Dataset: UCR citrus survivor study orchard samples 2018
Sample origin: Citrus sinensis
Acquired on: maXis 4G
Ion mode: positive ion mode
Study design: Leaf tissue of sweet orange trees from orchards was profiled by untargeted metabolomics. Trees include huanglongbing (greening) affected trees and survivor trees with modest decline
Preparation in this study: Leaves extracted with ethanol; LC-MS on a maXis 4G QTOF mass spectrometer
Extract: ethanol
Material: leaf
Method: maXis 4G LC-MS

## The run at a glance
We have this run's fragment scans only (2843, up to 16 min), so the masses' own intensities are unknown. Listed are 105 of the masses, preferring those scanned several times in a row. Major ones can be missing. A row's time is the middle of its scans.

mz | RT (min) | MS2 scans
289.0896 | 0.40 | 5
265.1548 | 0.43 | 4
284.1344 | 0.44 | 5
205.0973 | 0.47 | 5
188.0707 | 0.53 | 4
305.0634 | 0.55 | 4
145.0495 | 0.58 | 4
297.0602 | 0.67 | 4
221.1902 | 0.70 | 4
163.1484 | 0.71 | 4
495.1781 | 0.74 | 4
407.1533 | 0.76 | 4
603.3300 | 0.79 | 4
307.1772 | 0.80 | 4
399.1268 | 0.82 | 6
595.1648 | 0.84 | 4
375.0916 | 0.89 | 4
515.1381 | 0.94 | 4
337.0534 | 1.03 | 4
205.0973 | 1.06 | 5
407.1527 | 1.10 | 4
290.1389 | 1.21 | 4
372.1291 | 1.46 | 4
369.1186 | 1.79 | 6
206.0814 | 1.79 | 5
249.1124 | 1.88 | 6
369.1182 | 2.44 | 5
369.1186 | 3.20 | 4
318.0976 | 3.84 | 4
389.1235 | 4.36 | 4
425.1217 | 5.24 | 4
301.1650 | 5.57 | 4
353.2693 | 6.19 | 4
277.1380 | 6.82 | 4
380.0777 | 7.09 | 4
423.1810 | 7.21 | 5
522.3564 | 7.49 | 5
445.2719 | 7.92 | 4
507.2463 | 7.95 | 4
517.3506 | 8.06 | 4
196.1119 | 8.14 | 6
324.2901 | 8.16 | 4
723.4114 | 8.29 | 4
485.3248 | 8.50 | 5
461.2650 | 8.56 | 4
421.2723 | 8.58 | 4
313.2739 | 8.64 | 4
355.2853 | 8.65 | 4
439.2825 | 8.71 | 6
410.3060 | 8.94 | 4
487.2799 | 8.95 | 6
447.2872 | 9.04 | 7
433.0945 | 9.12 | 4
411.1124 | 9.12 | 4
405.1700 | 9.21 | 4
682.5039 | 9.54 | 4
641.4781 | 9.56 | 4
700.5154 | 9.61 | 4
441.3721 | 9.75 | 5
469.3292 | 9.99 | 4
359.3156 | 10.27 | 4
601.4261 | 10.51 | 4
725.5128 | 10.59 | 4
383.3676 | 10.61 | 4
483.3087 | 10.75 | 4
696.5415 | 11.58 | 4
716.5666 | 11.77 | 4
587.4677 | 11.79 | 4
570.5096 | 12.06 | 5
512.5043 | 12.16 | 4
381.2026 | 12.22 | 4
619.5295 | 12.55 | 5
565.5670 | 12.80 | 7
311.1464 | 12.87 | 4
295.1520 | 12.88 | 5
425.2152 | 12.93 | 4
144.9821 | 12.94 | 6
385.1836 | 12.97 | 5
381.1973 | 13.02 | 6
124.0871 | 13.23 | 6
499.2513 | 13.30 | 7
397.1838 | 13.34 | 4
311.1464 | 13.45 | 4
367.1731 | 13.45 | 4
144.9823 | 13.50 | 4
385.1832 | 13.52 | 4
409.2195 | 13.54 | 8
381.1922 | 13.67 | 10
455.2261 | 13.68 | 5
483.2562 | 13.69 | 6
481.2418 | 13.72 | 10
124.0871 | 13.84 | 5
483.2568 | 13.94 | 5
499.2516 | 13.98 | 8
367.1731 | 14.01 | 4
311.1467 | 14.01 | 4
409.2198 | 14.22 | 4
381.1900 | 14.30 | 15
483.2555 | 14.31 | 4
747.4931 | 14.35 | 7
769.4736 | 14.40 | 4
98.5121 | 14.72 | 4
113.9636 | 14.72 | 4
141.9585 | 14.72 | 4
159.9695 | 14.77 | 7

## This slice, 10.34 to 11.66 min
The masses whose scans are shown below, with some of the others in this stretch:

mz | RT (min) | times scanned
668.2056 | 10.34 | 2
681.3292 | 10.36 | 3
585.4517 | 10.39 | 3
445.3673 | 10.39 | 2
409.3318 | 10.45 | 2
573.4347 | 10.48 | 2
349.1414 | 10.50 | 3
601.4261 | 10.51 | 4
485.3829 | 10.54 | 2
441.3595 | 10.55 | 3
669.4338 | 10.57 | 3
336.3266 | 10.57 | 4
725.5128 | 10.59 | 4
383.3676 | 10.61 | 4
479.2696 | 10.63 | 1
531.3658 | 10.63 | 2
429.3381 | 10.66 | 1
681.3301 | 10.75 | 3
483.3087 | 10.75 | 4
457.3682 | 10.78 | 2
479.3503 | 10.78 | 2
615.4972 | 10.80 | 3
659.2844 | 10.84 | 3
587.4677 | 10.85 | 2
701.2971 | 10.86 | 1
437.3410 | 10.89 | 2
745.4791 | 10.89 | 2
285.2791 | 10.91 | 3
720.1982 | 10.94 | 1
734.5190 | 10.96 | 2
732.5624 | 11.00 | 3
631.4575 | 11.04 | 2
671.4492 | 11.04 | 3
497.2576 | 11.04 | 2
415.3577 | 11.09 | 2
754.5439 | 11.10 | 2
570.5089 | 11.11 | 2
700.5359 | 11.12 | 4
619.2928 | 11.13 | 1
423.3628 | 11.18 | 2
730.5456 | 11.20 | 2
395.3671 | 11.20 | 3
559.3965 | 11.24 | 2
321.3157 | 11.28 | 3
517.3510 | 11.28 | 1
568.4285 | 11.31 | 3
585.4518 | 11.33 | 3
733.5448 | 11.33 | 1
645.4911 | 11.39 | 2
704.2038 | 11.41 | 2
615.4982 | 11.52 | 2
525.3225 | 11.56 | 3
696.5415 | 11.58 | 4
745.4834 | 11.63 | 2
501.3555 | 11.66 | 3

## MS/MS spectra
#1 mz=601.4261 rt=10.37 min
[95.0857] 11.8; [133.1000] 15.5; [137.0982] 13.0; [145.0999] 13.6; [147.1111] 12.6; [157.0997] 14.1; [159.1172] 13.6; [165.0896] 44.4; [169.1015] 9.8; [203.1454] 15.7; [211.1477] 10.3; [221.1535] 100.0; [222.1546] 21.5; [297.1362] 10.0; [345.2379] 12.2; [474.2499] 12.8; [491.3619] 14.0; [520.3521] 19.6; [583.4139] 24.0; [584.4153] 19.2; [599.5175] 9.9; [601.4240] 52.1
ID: Composition C40H57O4+; not identified further.

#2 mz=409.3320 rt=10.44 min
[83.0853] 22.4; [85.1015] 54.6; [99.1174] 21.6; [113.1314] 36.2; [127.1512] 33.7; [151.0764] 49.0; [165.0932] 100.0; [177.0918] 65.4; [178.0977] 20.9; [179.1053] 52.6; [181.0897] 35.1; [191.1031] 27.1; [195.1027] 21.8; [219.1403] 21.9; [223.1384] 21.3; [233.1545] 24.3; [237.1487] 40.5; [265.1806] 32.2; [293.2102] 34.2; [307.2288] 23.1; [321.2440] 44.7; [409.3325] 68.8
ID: Best ion formula, uncertain: C25H45O4+. This scan alone may not settle the call.

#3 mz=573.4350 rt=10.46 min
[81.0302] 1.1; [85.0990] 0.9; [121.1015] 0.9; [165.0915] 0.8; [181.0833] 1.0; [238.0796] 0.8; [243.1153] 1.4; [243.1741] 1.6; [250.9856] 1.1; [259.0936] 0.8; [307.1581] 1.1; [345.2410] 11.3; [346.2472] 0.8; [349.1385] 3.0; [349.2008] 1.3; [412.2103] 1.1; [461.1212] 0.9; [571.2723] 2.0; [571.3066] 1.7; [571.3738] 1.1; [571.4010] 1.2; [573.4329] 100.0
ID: Best ion formula, uncertain: C30H62NaO8+. Another ion of the same compound would help confirm this.

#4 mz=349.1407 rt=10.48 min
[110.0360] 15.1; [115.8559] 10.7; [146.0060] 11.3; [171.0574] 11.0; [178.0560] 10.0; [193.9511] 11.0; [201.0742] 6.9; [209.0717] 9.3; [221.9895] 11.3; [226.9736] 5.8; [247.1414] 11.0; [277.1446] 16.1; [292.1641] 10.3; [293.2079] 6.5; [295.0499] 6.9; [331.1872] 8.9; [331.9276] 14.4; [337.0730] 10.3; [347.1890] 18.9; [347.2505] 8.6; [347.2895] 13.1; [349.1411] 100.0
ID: Best ion formula, uncertain: C20H22NaO4+. This scan alone may not settle the call.

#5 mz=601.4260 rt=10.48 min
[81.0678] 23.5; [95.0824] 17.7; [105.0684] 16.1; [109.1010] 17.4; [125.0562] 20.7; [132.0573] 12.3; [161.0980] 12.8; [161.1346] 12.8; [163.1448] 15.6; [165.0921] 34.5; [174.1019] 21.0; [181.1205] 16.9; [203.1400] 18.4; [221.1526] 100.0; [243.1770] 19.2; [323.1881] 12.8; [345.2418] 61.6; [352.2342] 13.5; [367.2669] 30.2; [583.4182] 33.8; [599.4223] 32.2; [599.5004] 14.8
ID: Composition C40H57O4+; not identified further. This scan alone may not settle the call. Much of the strong signal is not assigned to this ion.

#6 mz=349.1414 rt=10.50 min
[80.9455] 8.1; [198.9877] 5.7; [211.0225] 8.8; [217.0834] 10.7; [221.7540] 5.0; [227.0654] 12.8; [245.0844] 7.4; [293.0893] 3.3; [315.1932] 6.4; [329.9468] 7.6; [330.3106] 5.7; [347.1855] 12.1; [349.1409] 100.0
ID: Composition C20H22NaO4+; not identified further. Another ion of the same compound would help confirm this.

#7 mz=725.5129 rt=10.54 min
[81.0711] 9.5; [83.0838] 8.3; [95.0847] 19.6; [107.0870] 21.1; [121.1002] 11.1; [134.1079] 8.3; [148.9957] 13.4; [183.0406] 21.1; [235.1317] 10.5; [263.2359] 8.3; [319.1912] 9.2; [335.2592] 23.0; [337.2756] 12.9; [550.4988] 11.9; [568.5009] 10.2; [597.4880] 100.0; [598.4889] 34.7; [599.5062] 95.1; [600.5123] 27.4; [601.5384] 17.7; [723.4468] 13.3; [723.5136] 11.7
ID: C41H74O8P+; most likely C41H73O8P as [M+H]+. No structure assigned. Confidence 0.75. Likely class: Glycerophospholipids.
Ranked candidates for C41H73O8P [M+H]+:
CCCCCC=CCC=CCCCCCCCC(=O)OCC(COP(=O)(O)OCC)OC(=O)CCCCCCCC=CCC=CCCCCC: 0.14
CCC=CCC=CCC=CCCCCCC(=O)OC(COC(=O)CCCCCCCCCC=CCCCCCCCC)COP(=O)(O)OCC: 0.07
CCC=CCC=CCC=CCCCCCCCCCC(=O)OC(COC(=O)CCCCCCCC=CCCCCCC)COP(=O)(O)OCC: 0.07
CCC=CCC=CCC=CCCCCCCCC(=O)OC(COC(=O)CCCCCCCC=CCCCCCCCC)COP(=O)(O)OCC: 0.06
CCCC=CCC=CCCCCCCCC(=O)OCC(COP(=O)(O)OCC)OC(=O)CCCCCCCCCC=CCC=CCCCCC: 0.05
something else: 0.61
Annotated peaks:
95.0847 = C7H11+
235.1317 = C14H19O3+
263.2359 = C18H31O+
319.1912 = C19H27O4+
335.2592 = C21H35O3+
599.5062 = C39H67O4+

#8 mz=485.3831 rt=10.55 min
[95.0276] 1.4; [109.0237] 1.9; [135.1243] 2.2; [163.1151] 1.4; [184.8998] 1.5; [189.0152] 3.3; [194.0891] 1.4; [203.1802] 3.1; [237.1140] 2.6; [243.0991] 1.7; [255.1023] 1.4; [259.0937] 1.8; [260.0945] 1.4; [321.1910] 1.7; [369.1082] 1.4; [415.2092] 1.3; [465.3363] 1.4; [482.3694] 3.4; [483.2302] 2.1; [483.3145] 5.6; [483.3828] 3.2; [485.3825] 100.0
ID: Best ion formula, uncertain: C26H54NaO6+. Another ion of the same compound would help confirm this.

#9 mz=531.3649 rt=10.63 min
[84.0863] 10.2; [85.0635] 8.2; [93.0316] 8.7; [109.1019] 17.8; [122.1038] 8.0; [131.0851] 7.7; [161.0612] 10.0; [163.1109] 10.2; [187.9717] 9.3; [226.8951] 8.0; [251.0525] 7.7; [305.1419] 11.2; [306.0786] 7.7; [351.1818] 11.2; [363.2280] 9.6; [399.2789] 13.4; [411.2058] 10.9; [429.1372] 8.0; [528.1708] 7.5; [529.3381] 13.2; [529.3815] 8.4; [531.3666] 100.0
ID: Best ion formula, uncertain: C30H52NaO6+. This scan alone may not settle the call.

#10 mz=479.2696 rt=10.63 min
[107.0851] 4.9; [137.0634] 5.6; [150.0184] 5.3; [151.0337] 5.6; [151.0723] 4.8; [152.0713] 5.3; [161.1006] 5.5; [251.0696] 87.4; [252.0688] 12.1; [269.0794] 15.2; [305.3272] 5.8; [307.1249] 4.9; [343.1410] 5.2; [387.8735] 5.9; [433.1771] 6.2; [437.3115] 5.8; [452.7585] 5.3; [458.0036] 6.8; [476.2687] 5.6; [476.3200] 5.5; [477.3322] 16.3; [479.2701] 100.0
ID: Fragments with one fitting formula: 152.0713 C8H10NO2+, 107.0851 C8H11+. No formula scored well. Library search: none.

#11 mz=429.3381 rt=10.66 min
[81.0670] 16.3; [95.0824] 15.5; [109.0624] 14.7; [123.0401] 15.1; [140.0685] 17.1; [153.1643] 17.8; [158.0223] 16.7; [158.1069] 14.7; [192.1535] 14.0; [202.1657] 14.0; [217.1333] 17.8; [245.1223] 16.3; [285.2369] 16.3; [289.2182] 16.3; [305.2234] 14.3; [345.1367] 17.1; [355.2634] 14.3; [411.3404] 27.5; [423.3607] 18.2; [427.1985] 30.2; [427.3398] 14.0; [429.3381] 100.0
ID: Best ion formula, uncertain: C28H45O3+. This scan alone may not settle the call. Much of the strong signal is not assigned to this ion.

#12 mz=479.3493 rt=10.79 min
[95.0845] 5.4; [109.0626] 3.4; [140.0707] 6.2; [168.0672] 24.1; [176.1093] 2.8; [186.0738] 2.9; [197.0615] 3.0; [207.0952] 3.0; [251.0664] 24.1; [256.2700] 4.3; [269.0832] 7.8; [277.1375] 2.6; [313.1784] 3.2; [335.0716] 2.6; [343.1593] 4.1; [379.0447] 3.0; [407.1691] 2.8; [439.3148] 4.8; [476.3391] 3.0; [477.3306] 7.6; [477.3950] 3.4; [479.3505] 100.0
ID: Composition C30H48NaO3+; not identified further. Another ion of the same compound would help confirm this.

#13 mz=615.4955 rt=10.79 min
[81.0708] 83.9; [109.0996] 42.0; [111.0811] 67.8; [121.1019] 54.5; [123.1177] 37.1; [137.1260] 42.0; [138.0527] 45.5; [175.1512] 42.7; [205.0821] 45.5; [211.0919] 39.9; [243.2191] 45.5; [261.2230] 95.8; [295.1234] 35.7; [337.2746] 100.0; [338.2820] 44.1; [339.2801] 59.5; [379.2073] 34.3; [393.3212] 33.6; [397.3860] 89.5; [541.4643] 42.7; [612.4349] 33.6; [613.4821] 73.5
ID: Best ion formula, uncertain: C39H67O5+. This scan alone may not settle the call.

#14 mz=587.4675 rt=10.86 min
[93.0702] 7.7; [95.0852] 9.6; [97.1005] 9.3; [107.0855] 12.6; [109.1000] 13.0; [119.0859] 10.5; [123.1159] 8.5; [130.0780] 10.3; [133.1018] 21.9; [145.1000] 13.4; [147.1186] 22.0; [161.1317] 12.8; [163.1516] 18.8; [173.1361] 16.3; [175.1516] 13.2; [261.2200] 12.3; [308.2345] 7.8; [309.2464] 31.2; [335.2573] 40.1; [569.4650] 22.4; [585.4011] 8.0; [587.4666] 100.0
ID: Best ion formula, uncertain: C37H63O5+.

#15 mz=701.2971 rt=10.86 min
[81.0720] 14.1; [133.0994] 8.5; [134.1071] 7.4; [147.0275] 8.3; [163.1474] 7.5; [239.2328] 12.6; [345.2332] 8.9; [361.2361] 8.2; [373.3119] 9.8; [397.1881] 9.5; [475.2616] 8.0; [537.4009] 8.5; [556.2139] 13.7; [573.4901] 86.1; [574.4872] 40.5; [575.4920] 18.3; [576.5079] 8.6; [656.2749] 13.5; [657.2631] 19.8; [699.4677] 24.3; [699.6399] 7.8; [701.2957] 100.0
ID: Mass differences fit CH3NO to 656.2749. Fragments with one fitting formula: 163.1474 C12H19+. No formula scored well. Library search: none.

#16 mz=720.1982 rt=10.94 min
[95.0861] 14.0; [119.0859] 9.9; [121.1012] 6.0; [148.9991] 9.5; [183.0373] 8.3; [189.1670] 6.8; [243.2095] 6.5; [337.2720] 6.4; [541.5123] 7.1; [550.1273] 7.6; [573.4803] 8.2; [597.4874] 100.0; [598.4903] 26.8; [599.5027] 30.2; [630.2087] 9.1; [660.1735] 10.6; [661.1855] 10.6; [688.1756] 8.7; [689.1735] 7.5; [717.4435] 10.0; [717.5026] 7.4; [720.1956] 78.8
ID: Fragments with one fitting formula: 121.1012 C9H13+, 119.0859 C9H11+, 95.0861 C7H11+. No formula scored well. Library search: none.

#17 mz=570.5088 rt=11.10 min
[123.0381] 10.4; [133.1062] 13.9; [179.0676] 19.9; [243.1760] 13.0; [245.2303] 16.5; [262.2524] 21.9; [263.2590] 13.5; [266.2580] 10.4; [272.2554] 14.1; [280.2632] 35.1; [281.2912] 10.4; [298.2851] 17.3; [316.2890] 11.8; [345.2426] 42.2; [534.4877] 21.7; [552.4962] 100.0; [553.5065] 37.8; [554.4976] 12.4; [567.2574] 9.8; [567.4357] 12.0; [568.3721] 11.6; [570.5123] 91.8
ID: Composition C34H68NO5+; not identified further.

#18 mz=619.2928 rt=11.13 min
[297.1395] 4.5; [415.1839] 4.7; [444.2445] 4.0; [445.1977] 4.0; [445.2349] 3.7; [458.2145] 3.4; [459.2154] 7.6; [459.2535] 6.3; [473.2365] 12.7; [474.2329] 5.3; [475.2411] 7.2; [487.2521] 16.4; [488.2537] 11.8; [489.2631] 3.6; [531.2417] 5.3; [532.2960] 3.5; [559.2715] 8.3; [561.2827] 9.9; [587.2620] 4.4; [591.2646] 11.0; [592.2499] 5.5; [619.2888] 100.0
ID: Mass differences fit C2H4O2 to 559.2715, C5H8O4 to 487.2521, C6H10O4 to 473.2365. No formula scored well. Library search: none.

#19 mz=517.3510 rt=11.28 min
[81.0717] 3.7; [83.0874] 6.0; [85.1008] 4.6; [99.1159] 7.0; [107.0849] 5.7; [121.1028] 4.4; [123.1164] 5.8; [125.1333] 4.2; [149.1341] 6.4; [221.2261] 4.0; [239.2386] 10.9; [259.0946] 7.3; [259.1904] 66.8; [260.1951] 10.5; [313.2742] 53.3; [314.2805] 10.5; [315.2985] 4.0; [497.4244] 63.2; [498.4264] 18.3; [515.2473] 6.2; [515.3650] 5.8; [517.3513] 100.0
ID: Best ion formula, uncertain: C29H50NaO6+. Confidence 0.64.
Annotated peaks:
85.1008 = C6H13+
99.1159 = C7H15+
107.0849 = C8H11+
123.1164 = C9H15+
125.1333 = C9H17+
221.2261 = C16H29+
259.0946 = C13H16NaO4+
259.1904 = C14H27O4+
313.2742 = C19H37O3+
517.3513 = C29H50NaO6+ precursor

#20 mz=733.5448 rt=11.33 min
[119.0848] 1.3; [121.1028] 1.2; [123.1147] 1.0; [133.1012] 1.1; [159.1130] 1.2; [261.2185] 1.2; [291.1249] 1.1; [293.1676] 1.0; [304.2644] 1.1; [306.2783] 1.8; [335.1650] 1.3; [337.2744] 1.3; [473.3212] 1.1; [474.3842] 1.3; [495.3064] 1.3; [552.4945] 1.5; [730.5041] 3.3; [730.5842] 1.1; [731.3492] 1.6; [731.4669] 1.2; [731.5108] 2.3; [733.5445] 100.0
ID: Fragments with one fitting formula: 159.1130 C7H15N2O2+, 133.1012 C10H13+, 119.0848 C9H11+. No formula scored well. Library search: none.

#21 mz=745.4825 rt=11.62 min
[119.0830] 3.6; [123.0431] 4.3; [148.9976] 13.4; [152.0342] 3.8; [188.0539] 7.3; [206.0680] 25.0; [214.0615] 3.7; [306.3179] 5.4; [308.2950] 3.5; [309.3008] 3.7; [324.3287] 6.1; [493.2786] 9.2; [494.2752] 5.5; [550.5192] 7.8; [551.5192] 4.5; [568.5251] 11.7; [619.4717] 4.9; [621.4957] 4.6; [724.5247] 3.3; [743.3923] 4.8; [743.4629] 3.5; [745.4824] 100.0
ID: No formula scored well. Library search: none.

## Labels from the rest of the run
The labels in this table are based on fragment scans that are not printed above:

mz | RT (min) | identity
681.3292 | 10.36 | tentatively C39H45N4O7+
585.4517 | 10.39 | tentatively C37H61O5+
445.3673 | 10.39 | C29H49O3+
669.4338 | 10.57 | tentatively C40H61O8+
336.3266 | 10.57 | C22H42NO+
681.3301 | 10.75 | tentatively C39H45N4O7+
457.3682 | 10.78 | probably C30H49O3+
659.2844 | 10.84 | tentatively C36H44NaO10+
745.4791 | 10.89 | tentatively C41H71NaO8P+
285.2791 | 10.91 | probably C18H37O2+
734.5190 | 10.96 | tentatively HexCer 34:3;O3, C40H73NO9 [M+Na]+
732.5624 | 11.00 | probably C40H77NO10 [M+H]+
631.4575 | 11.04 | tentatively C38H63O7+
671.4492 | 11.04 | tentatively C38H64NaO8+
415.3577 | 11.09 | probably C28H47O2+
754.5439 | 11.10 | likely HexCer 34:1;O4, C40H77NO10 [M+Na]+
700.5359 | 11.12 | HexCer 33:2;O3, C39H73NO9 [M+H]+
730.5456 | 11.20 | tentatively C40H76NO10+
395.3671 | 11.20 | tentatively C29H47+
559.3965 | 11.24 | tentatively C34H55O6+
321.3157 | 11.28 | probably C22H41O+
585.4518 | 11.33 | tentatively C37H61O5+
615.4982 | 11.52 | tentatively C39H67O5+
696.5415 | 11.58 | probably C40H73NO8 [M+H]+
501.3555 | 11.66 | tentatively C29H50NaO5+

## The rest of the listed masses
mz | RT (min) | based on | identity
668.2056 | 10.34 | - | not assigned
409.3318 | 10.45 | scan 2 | tentatively C25H45O4+
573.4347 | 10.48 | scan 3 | tentatively C30H62NaO8+, in a PEG-type series, so probably a contaminant
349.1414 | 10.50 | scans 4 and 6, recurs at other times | tentatively C20H22NaO4+ (perhaps background, or a peak's tail)
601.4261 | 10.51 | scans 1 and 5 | probably C40H57O4+
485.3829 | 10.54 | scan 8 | tentatively C26H54NaO6+, in a PEG-type series, so probably a contaminant
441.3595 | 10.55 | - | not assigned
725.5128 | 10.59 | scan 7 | probably C41H73O8P [M+H]+
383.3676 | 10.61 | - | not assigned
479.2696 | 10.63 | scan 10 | not assigned
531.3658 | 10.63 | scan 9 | tentatively C30H52NaO6+
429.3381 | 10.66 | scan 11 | tentatively C28H45O3+ (the spectrum may be mixed)
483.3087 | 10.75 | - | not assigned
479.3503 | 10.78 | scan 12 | probably C30H48NaO3+
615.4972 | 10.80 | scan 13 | tentatively C39H67O5+
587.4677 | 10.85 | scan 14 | tentatively C37H63O5+
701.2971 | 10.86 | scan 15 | not assigned
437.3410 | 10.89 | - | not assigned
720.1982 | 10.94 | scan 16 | not assigned
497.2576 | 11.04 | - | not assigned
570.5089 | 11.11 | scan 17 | probably C34H68NO5+
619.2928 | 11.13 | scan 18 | not assigned
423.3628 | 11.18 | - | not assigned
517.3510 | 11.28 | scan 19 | tentatively C29H50NaO6+
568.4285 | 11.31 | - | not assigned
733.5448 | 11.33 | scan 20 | not assigned
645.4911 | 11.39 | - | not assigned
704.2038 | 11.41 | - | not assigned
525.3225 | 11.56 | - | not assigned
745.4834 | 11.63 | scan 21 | not assigned